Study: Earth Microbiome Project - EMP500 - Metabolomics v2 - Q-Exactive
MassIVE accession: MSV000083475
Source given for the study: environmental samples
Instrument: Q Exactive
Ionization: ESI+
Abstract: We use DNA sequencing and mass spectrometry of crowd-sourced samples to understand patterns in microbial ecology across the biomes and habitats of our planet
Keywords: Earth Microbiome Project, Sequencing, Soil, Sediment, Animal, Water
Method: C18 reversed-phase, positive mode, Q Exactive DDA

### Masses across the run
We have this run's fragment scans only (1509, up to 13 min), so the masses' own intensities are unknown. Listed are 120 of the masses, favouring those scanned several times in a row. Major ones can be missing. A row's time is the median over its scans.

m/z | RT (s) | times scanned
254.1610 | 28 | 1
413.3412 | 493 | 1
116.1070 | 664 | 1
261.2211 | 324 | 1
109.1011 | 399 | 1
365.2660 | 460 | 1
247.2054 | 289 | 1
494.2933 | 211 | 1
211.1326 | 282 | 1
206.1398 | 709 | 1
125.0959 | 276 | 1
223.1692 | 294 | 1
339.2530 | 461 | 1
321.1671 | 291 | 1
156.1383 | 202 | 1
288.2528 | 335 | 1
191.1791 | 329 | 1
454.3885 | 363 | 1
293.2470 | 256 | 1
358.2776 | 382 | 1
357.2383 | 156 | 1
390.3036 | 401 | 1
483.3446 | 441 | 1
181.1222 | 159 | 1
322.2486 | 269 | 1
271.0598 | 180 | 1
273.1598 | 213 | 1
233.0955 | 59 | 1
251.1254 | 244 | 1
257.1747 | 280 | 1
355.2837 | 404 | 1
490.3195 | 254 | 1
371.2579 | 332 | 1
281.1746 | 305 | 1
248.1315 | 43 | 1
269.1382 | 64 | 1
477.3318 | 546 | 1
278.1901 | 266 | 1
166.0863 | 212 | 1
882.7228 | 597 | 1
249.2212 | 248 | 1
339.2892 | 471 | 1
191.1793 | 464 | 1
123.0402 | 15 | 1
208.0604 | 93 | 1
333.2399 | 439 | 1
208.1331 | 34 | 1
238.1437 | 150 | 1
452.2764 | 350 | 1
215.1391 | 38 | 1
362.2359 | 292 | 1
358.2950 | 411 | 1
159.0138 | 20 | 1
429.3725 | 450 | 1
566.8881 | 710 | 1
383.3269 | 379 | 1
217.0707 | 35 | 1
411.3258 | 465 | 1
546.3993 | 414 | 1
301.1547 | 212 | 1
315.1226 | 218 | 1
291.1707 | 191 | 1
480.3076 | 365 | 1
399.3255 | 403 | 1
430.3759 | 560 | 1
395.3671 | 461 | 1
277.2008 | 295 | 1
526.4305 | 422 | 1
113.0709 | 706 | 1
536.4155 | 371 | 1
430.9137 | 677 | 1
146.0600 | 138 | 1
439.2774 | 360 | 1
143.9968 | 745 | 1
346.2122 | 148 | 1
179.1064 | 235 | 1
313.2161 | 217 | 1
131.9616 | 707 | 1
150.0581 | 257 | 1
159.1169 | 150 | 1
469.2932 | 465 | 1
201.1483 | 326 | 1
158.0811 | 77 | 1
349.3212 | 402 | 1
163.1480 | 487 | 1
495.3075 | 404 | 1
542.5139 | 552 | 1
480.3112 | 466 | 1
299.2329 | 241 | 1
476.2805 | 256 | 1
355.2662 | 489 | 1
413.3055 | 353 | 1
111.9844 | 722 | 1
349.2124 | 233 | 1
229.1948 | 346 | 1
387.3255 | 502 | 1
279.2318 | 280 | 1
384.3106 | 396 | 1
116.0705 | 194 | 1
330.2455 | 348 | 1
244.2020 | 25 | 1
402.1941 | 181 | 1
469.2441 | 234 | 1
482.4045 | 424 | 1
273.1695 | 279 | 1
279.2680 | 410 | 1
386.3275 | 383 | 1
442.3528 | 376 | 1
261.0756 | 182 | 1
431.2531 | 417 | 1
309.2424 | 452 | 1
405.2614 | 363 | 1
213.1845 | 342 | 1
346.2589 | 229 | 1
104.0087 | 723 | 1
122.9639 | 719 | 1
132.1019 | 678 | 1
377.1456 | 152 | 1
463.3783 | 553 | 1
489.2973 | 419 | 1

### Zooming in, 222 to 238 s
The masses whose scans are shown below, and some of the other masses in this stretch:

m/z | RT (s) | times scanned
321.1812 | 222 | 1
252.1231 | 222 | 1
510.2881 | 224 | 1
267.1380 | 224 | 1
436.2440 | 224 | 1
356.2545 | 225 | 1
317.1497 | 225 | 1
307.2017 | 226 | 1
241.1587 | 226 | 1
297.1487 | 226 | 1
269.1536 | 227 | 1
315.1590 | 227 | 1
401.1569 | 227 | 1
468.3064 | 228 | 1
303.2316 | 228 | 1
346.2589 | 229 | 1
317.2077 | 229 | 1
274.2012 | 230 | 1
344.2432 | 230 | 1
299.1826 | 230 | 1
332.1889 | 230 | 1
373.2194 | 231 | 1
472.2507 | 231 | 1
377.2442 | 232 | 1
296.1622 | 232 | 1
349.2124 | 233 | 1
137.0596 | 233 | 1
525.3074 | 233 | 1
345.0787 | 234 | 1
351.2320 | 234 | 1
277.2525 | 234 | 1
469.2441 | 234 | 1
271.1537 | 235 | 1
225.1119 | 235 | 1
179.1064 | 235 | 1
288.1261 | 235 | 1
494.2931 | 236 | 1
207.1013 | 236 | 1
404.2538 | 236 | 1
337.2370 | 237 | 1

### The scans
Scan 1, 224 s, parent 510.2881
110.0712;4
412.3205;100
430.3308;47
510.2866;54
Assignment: Tentative composition C27H44NO6S+. Confidence 0.63.
Peak formulas, by exact mass: 412.3205 C27H42NO2+ (H2O4S lost) | 430.3308 C27H44NO3+ (SO3 lost) | 510.2866 C27H44NO6S+ (precursor)

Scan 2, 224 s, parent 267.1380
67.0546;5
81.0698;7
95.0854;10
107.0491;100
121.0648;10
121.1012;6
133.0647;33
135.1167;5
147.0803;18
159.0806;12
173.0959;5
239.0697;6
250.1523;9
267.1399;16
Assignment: Composition C18H19O2+; not identified further. Confidence 1.00.
Peak formulas, by exact mass: 67.0546 C5H7+ | 81.0698 C6H9+ | 95.0854 C7H11+ | 107.0491 C7H7O+ | 121.0648 C8H9O+ | 133.0647 C9H9O+ | 135.1167 C10H15+ | 147.0803 C10H11O+ | 159.0806 C11H11O+ | 173.0959 C12H13O+ (C6H6O lost) | 267.1399 C18H19O2+ (precursor)

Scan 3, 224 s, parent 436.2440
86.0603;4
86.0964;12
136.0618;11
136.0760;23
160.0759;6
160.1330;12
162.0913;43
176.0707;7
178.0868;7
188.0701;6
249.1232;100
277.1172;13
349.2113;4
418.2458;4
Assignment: Small ions: 160.1330 C8H18NO2+, 136.0760 C8H10NO+, 136.0618 C5H6N5+, 86.0964 C5H12N+. Often a marker: 136.0760 (tyrosine immonium); isomers are possible.

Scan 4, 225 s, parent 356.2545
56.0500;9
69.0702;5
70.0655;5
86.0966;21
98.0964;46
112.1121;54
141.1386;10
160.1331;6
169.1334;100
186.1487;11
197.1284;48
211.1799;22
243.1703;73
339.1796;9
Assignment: Tentative composition C18H34N3O4+. Confidence 0.55.
Ranked candidates for C18H33N3O4 [M+H]+: CCOC(=O)C(NC(=O)C(NC(=O)C1CCCN1)C(C)C)C(C)CC (in silico), p=0.08 | CC(C)CC(N)C(=O)N1CCC(C(=O)NC(CC(C)C)C(=O)O)CC1, p=0.04 | other, p=0.88
Peak formulas, by exact mass: 56.0500 C3H6N+ | 69.0702 C5H9+ | 70.0655 C4H8N+ | 86.0966 C5H12N+ | 98.0964 C6H12N+ | 112.1121 C7H14N+ | 141.1386 C8H17N2+ | 160.1331 C8H18NO2+ | 169.1334 C9H17N2O+ | 186.1487 C10H20NO2+ | 197.1284 C10H17N2O2+ | 211.1799 C12H23N2O+ | 243.1703 C12H23N2O3+

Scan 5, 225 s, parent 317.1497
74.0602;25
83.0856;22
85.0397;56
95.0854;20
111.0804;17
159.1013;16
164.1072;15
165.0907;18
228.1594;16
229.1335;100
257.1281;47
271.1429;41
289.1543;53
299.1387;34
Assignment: Ion C17H21N2O4+, likely [M+H]+ of C17H20N2O4; structure open. Confidence 0.82.
Peak formulas, by exact mass: 74.0602 C3H8NO+ | 83.0856 C6H11+ | 85.0397 C3H5N2O+ | 95.0854 C7H11+ | 111.0804 C7H11O+ | 159.1013 C8H15O3+ | 164.1072 C10H14NO+ | 165.0907 C10H13O2+ | 229.1335 C14H17N2O+ (C3H4O3 lost) | 257.1281 C15H17N2O2+ (C2H4O2 lost) | 289.1543 C16H21N2O3+ (CO lost) | 299.1387 C17H19N2O3+ (H2O lost)

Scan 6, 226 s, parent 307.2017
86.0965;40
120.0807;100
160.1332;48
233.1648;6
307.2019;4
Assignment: Ion C17H27N2O3+, likely [M+H]+ of C17H26N2O3; structure open. Confidence 0.99. Likely class: Carboxylic acids and derivatives.
Ranked candidates for C17H26N2O3 [M+H]+: CCOC(=O)C(CC(C)C)NC(=O)C(N)Cc1ccccc1 (in silico), p=0.20 | other, p=0.80
Peak formulas, by exact mass: 86.0965 C5H12N+ | 120.0807 C8H10N+ | 160.1332 C8H18NO2+ | 233.1648 C14H21N2O+ (C3H6O2 lost) | 307.2019 C17H27N2O3+ (precursor)

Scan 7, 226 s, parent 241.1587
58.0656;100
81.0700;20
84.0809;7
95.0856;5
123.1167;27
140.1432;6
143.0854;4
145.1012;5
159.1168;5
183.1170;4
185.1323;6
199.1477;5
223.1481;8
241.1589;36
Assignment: Small ions: 159.1168 C12H15+, 145.1012 C11H13+, 123.1167 C9H15+, 81.0700 C6H9+.

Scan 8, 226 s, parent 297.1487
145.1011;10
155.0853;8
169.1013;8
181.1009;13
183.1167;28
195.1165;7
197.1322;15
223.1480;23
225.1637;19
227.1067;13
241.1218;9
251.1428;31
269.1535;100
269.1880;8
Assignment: Level 3: related to the [M+H-H2O]+ ion of 11-Methyl-6-methylidene-16-oxo-15-oxapentacyclo[9.3.2.15,8.01,10.02,8]heptadecane-9-carboxylic acid, C=C1CC23CC1CCC2C12CCCC(C)(C(=O)O1)C2C3C(=O)O, with -H2 (-2.0157 Da). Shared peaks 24, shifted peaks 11. That gives C19H21O3+. The link is tentative.
Peak formulas, by exact mass: 145.1011 C11H13+ | 155.0853 C12H11+ | 169.1013 C13H13+ | 181.1009 C14H13+ | 183.1167 C14H15+ | 195.1165 C15H15+ | 197.1322 C15H17+ | 223.1480 C17H19+ (C2H2O3 lost) | 225.1637 C17H21+ (C2O3 lost) | 227.1067 C15H15O2+ (C4H6O lost) | 241.1218 C16H17O2+ (C3H4O lost) | 251.1428 C18H19O+ (CH2O2 lost) | 269.1535 C18H21O2+ (CO lost)

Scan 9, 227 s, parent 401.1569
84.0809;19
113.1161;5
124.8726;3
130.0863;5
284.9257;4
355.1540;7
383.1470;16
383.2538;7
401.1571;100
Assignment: Precursor loses H2O to 383.1470. Small ions: 130.0863 C6H12NO2+, 84.0809 C5H10N+. Often a marker: 84.0809 (lysine or pipecolate immonium); isomers are possible.

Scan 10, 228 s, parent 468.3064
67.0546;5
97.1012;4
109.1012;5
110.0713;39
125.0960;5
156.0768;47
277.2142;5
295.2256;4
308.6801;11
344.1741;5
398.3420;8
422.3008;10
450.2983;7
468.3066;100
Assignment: Ion C24H42N3O6+, likely [M+H]+ of C24H41N3O6; structure open. Confidence 0.83.
Ranked candidates for C24H41N3O6 [M+H]+: CCCCCCCCC1OOC(CCCCCCCC(=O)NC(Cc2cnc[nH]2)C(=O)O)O1 (in silico), p=0.14 | other, p=0.86
Peak formulas, by exact mass: 67.0546 C5H7+ | 97.1012 C7H13+ | 109.1012 C8H13+ | 110.0713 C5H8N3+ | 125.0960 C8H13O+ | 156.0768 C6H10N3O2+ | 277.2142 C16H27N3O+• | 422.3008 C23H40N3O4+ (CH2O2 lost) | 468.3066 C24H42N3O6+ (precursor)

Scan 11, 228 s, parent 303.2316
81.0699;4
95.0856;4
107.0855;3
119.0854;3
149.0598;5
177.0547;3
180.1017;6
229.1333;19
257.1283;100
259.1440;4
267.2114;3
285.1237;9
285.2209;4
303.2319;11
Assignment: Composition C20H31O2+; not identified further. Some main peaks are unassigned, so the spectrum may be mixed.

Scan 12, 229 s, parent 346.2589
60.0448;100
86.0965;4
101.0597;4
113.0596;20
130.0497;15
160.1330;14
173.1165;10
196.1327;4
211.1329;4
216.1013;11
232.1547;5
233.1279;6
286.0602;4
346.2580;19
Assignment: Tentative composition C18H36NO5+. Confidence 0.84.
Peak formulas, by exact mass: 60.0448 C2H6NO+ | 101.0597 C5H9O2+ | 113.0596 C6H9O2+ | 130.0497 C5H8NO3+ | 160.1330 C8H18NO2+ | 173.1165 C9H17O3+ | 232.1547 C11H22NO4+ | 346.2580 C18H36NO5+ (precursor)

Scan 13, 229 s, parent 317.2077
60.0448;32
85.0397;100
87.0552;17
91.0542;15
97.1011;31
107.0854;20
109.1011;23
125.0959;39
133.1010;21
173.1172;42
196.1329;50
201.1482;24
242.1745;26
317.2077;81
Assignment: Ranked ion formulas (unconfirmed): C15H29N2O5+, score 0.76. If right, neutral C15H28N2O5, [M+H]+. If C15H29N2O5+: assigned ions: 242.1745 C13H24NO3+, 201.1482 C11H21O3+, 196.1329 C11H18NO2+, 173.1172 C9H17O3+, 133.1010 C10H13+, 125.0959 C8H13O+, 109.1011 C8H13+, 107.0854 C8H11+, 97.1011 C7H13+, 91.0542 C7H7+, 87.0552 C3H7N2O+, 85.0397 C3H5N2O+, 60.0448 C2H6NO+.

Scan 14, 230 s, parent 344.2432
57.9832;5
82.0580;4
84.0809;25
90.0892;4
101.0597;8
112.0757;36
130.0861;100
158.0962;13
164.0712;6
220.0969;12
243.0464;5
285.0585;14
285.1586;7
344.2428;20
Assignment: Composition C18H34NO5+; not identified further. A better scan would help confirm this. Confidence 0.92.
Peak formulas, by exact mass: 84.0809 C5H10N+ | 101.0597 C5H9O2+ | 112.0757 C6H10NO+ | 130.0861 C6H12NO2+ | 158.0962 C11H12N+ | 164.0712 C9H10NO2+ | 344.2428 C18H34NO5+ (precursor)

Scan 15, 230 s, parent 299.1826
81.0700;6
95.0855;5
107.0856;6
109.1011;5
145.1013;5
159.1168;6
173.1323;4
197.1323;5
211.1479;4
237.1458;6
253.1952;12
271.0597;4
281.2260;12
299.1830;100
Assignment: Small ions: 173.1323 C13H17+, 159.1168 C12H15+, 145.1013 C11H13+, 109.1011 C8H13+, 107.0856 C8H11+, 95.0855 C7H11+, 81.0700 C6H9+.

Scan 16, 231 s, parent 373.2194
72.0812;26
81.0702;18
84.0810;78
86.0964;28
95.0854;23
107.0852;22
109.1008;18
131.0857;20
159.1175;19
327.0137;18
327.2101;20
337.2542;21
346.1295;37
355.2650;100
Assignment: Small ions: 131.0857 C10H11+, 109.1008 C8H13+, 107.0852 C8H11+, 95.0854 C7H11+, 86.0964 C5H12N+, 84.0810 C5H10N+, 81.0702 C6H9+, 72.0812 C4H10N+. Often a marker: 86.0964 (leucine or isoleucine immonium), 84.0810 (lysine or pipecolate immonium); isomers are possible.

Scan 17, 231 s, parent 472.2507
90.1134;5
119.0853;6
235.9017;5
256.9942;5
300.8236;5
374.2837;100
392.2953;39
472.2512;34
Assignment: Small ions: 119.0853 C9H11+. Ranked ion formulas (unconfirmed): C27H38NO4S+, score 0.27.

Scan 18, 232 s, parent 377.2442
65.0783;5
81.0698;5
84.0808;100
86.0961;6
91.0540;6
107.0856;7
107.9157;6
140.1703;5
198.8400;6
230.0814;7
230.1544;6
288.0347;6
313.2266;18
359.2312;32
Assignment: Tentative composition C21H33N2O4+. Confidence 0.76.
Peak formulas, by exact mass: 81.0698 C6H9+ | 84.0808 C5H10N+ | 86.0961 C5H12N+ | 91.0540 C7H7+ | 107.0856 C8H11+ | 230.1544 C15H20NO+ | 313.2266 C20H29N2O+ (CH2O2 + H2O lost)

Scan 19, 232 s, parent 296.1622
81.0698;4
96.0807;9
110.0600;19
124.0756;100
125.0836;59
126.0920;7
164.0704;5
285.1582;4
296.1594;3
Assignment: Tentative composition C14H27KNO3+. This ion alone may not settle the call. Confidence 0.50.
Peak formulas, by exact mass: 96.0807 C6H10N+ | 110.0600 C6H8NO+ | 124.0756 C7H10NO+ | 126.0920 C7H12NO+ | 296.1594 C14H27KNO3+ (precursor)

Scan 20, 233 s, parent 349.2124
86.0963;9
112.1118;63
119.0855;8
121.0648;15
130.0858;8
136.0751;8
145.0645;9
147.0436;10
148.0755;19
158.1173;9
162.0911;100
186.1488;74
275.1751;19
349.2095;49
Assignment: Tentative composition C22H30NaO2+. This ion alone may not settle the call. Some main peaks are unassigned, so the spectrum may be mixed.

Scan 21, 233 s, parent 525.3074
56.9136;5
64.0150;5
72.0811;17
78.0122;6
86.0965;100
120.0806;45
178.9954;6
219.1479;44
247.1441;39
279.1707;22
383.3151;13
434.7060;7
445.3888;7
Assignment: Ion C29H41N4O5+, likely [M+H]+ of C29H40N4O5; structure open. Confidence 0.94.
Ranked candidates for C29H40N4O5 [M+H]+: CC(C)CC(NC(=O)C(NC(=O)C(N)Cc1ccccc1)C(C)C)C(=O)NC(Cc1ccccc1)C(=O)O (in silico), p=0.18 | CCC(C)C(NC(=O)C(NC(=O)C(N)Cc1ccccc1)C(C)C)C(=O)NC(Cc1ccccc1)C(=O)O (in silico), p=0.05 | other, p=0.77
Peak formulas, by exact mass: 72.0811 C4H10N+ | 86.0965 C5H12N+ | 120.0806 C8H10N+ | 247.1441 C14H19N2O2+ | 279.1707 C15H23N2O3+

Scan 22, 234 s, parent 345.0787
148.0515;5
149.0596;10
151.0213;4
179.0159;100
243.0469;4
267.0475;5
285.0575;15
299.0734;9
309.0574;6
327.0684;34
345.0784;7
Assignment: Tentative composition C18H17O5S+. Confidence 0.79.
Peak formulas, by exact mass: 149.0596 C9H9O2+ | 151.0213 C8H7OS+ | 179.0159 C9H7O2S+ | 267.0475 C16H11O2S+ (C2H6O3 lost) | 285.0575 C16H13O3S+ (C2H4O2 lost) | 299.0734 C17H15O3S+ (CH2O2 lost) | 309.0574 C18H13O3S+ (2 H2O lost) | 327.0684 C18H15O4S+ (H2O lost) | 345.0784 C18H17O5S+ (precursor)

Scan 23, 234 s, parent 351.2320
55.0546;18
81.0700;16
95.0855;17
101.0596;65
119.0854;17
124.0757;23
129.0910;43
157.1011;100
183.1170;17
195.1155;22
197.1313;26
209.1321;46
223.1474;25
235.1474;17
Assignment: Small ions: 157.1011 C12H13+, 129.0910 C7H13O2+, 124.0757 C7H10NO+, 119.0854 C9H11+, 101.0596 C5H9O2+, 95.0855 C7H11+, 81.0700 C6H9+, 55.0546 C4H7+.

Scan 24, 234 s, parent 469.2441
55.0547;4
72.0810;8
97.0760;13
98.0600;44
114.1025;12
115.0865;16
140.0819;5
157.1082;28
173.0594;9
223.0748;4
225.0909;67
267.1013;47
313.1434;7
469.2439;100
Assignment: Ion C25H33N4O5+, likely [M+H]+ of C25H32N4O5; structure open. Confidence 0.76.
Peak formulas, by exact mass: 55.0547 C4H7+ | 72.0810 C4H10N+ | 97.0760 C5H9N2+ | 98.0600 C5H8NO+ | 114.1025 C5H12N3+ | 115.0865 C5H11N2O+ | 140.0819 C6H10N3O+ | 157.1082 C6H13N4O+ | 173.0594 C11H9O2+ | 223.0748 C15H11O2+ | 225.0909 C15H13O2+ | 267.1013 C17H15O3+ | 313.1434 C19H21O4+ | 469.2439 C25H33N4O5+ (precursor)

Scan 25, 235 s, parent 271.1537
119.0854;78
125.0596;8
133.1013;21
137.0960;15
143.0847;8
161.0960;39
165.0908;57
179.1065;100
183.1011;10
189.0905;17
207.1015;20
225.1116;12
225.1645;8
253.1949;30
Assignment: Ion C14H23O5+, likely [M+H]+ of C14H22O5; structure open. Confidence 0.76.
Peak formulas, by exact mass: 119.0854 C9H11+ | 125.0596 C7H9O2+ | 133.1013 C10H13+ | 137.0960 C9H13O+ | 143.0847 C11H11+ | 161.0960 C11H13O+ | 165.0908 C10H13O2+ | 179.1065 C11H15O2+ (C3H8O3 lost) | 183.1011 C10H15O3+ (C4H8O2 lost) | 189.0905 C12H13O2+ | 207.1015 C12H15O3+ | 225.1116 C12H17O4+ (C2H6O lost)

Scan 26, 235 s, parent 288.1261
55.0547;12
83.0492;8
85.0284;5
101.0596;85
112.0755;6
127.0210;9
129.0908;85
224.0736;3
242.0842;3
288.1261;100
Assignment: Best formula C13H21NO4S as [M+H]+; not identified further.
Peak formulas, by exact mass: 55.0547 C4H7+ | 83.0492 C5H7O+ | 85.0284 C4H5O2+ | 101.0596 C5H9O2+ | 112.0755 C6H10NO+ | 127.0210 C6H7OS+ | 129.0908 C7H13O2+ | 288.1261 C13H22NO4S+ (precursor)

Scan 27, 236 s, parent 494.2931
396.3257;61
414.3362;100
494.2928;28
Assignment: Ion C27H44NO5S+, likely [M+H]+ of C27H43NO5S; structure open. Confidence 0.76.
Ranked candidates for C27H43NO5S [M+H]+: CC1CCC2C(C)C3CCC4C(CC5C4CC(=O)C4CC(OS(=O)(=O)O)CCC45C)C3CN2C1 (in silico), p=0.10 | CC1CCC2C(C)C3CCC4C(CC5C4CC(OS(=O)(=O)O)C4CC(=O)CCC45C)C3CN2C1 (in silico), p=0.03 | other, p=0.87
Peak formulas, by exact mass: 396.3257 C27H42NO+ (H2O4S lost) | 414.3362 C27H44NO2+ (SO3 lost) | 494.2928 C27H44NO5S+ (precursor)

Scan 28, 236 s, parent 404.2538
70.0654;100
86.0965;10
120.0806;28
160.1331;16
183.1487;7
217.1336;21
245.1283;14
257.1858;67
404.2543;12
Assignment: Ion C22H34N3O4+, likely [M+H]+ of C22H33N3O4; structure open. Confidence 0.97. Likely class: Polypeptides.
Peak formulas, by exact mass: 70.0654 C4H8N+ | 86.0965 C5H12N+ | 120.0806 C8H10N+ | 160.1331 C8H18NO2+ | 183.1487 C10H19N2O+ | 217.1336 C13H17N2O+ | 245.1283 C14H17N2O2+ | 257.1858 C13H25N2O3+ | 404.2543 C22H34N3O4+ (precursor)

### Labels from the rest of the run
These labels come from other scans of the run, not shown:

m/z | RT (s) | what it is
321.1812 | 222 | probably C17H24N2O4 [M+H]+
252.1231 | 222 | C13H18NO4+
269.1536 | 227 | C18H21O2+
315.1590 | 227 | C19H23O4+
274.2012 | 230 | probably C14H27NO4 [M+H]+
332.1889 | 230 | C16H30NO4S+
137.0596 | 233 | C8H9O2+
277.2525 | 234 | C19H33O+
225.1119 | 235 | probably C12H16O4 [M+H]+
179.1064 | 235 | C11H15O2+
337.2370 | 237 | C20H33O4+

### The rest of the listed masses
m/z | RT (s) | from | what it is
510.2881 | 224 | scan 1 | tentatively C27H44NO6S+
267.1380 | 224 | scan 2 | C18H19O2+
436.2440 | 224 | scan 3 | unlabelled
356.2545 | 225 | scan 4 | tentatively C18H34N3O4+
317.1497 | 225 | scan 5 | probably C17H20N2O4 [M+H]+
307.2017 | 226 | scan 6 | probably C17H26N2O3 [M+H]+
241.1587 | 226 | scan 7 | unlabelled
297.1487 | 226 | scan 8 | C19H21O3+
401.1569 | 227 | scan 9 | unlabelled
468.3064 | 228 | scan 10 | probably C24H41N3O6 [M+H]+
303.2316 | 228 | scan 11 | probably C20H31O2+ (the spectrum may be mixed)
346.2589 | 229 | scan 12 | tentatively C18H36NO5+
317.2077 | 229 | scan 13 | unlabelled
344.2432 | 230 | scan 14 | probably C18H34NO5+
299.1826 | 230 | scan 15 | unlabelled
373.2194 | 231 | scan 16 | unlabelled
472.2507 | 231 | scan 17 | unlabelled
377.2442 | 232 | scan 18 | tentatively C21H33N2O4+
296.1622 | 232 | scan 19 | tentatively C14H27KNO3+
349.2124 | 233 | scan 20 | tentatively C22H30NaO2+ (the spectrum may be mixed)
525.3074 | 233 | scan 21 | probably C29H40N4O5 [M+H]+
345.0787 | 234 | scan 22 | tentatively C18H17O5S+
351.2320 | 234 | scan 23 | unlabelled
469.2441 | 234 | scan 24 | probably C25H32N4O5 [M+H]+
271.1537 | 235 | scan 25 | probably C14H22O5 [M+H]+
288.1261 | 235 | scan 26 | probably C13H21NO4S [M+H]+
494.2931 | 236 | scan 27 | probably C27H43NO5S [M+H]+
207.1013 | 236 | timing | probably [M+H-H2O]+ of the molecule that gives 225.1119 (C12H16O4)
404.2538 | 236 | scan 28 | probably C22H33N3O4 [M+H]+

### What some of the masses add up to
- At 235 s, 2 masses probably come from one molecule, C12H16O4: 225.1119 [M+H]+ and 207.1013 [M+H-H2O]+.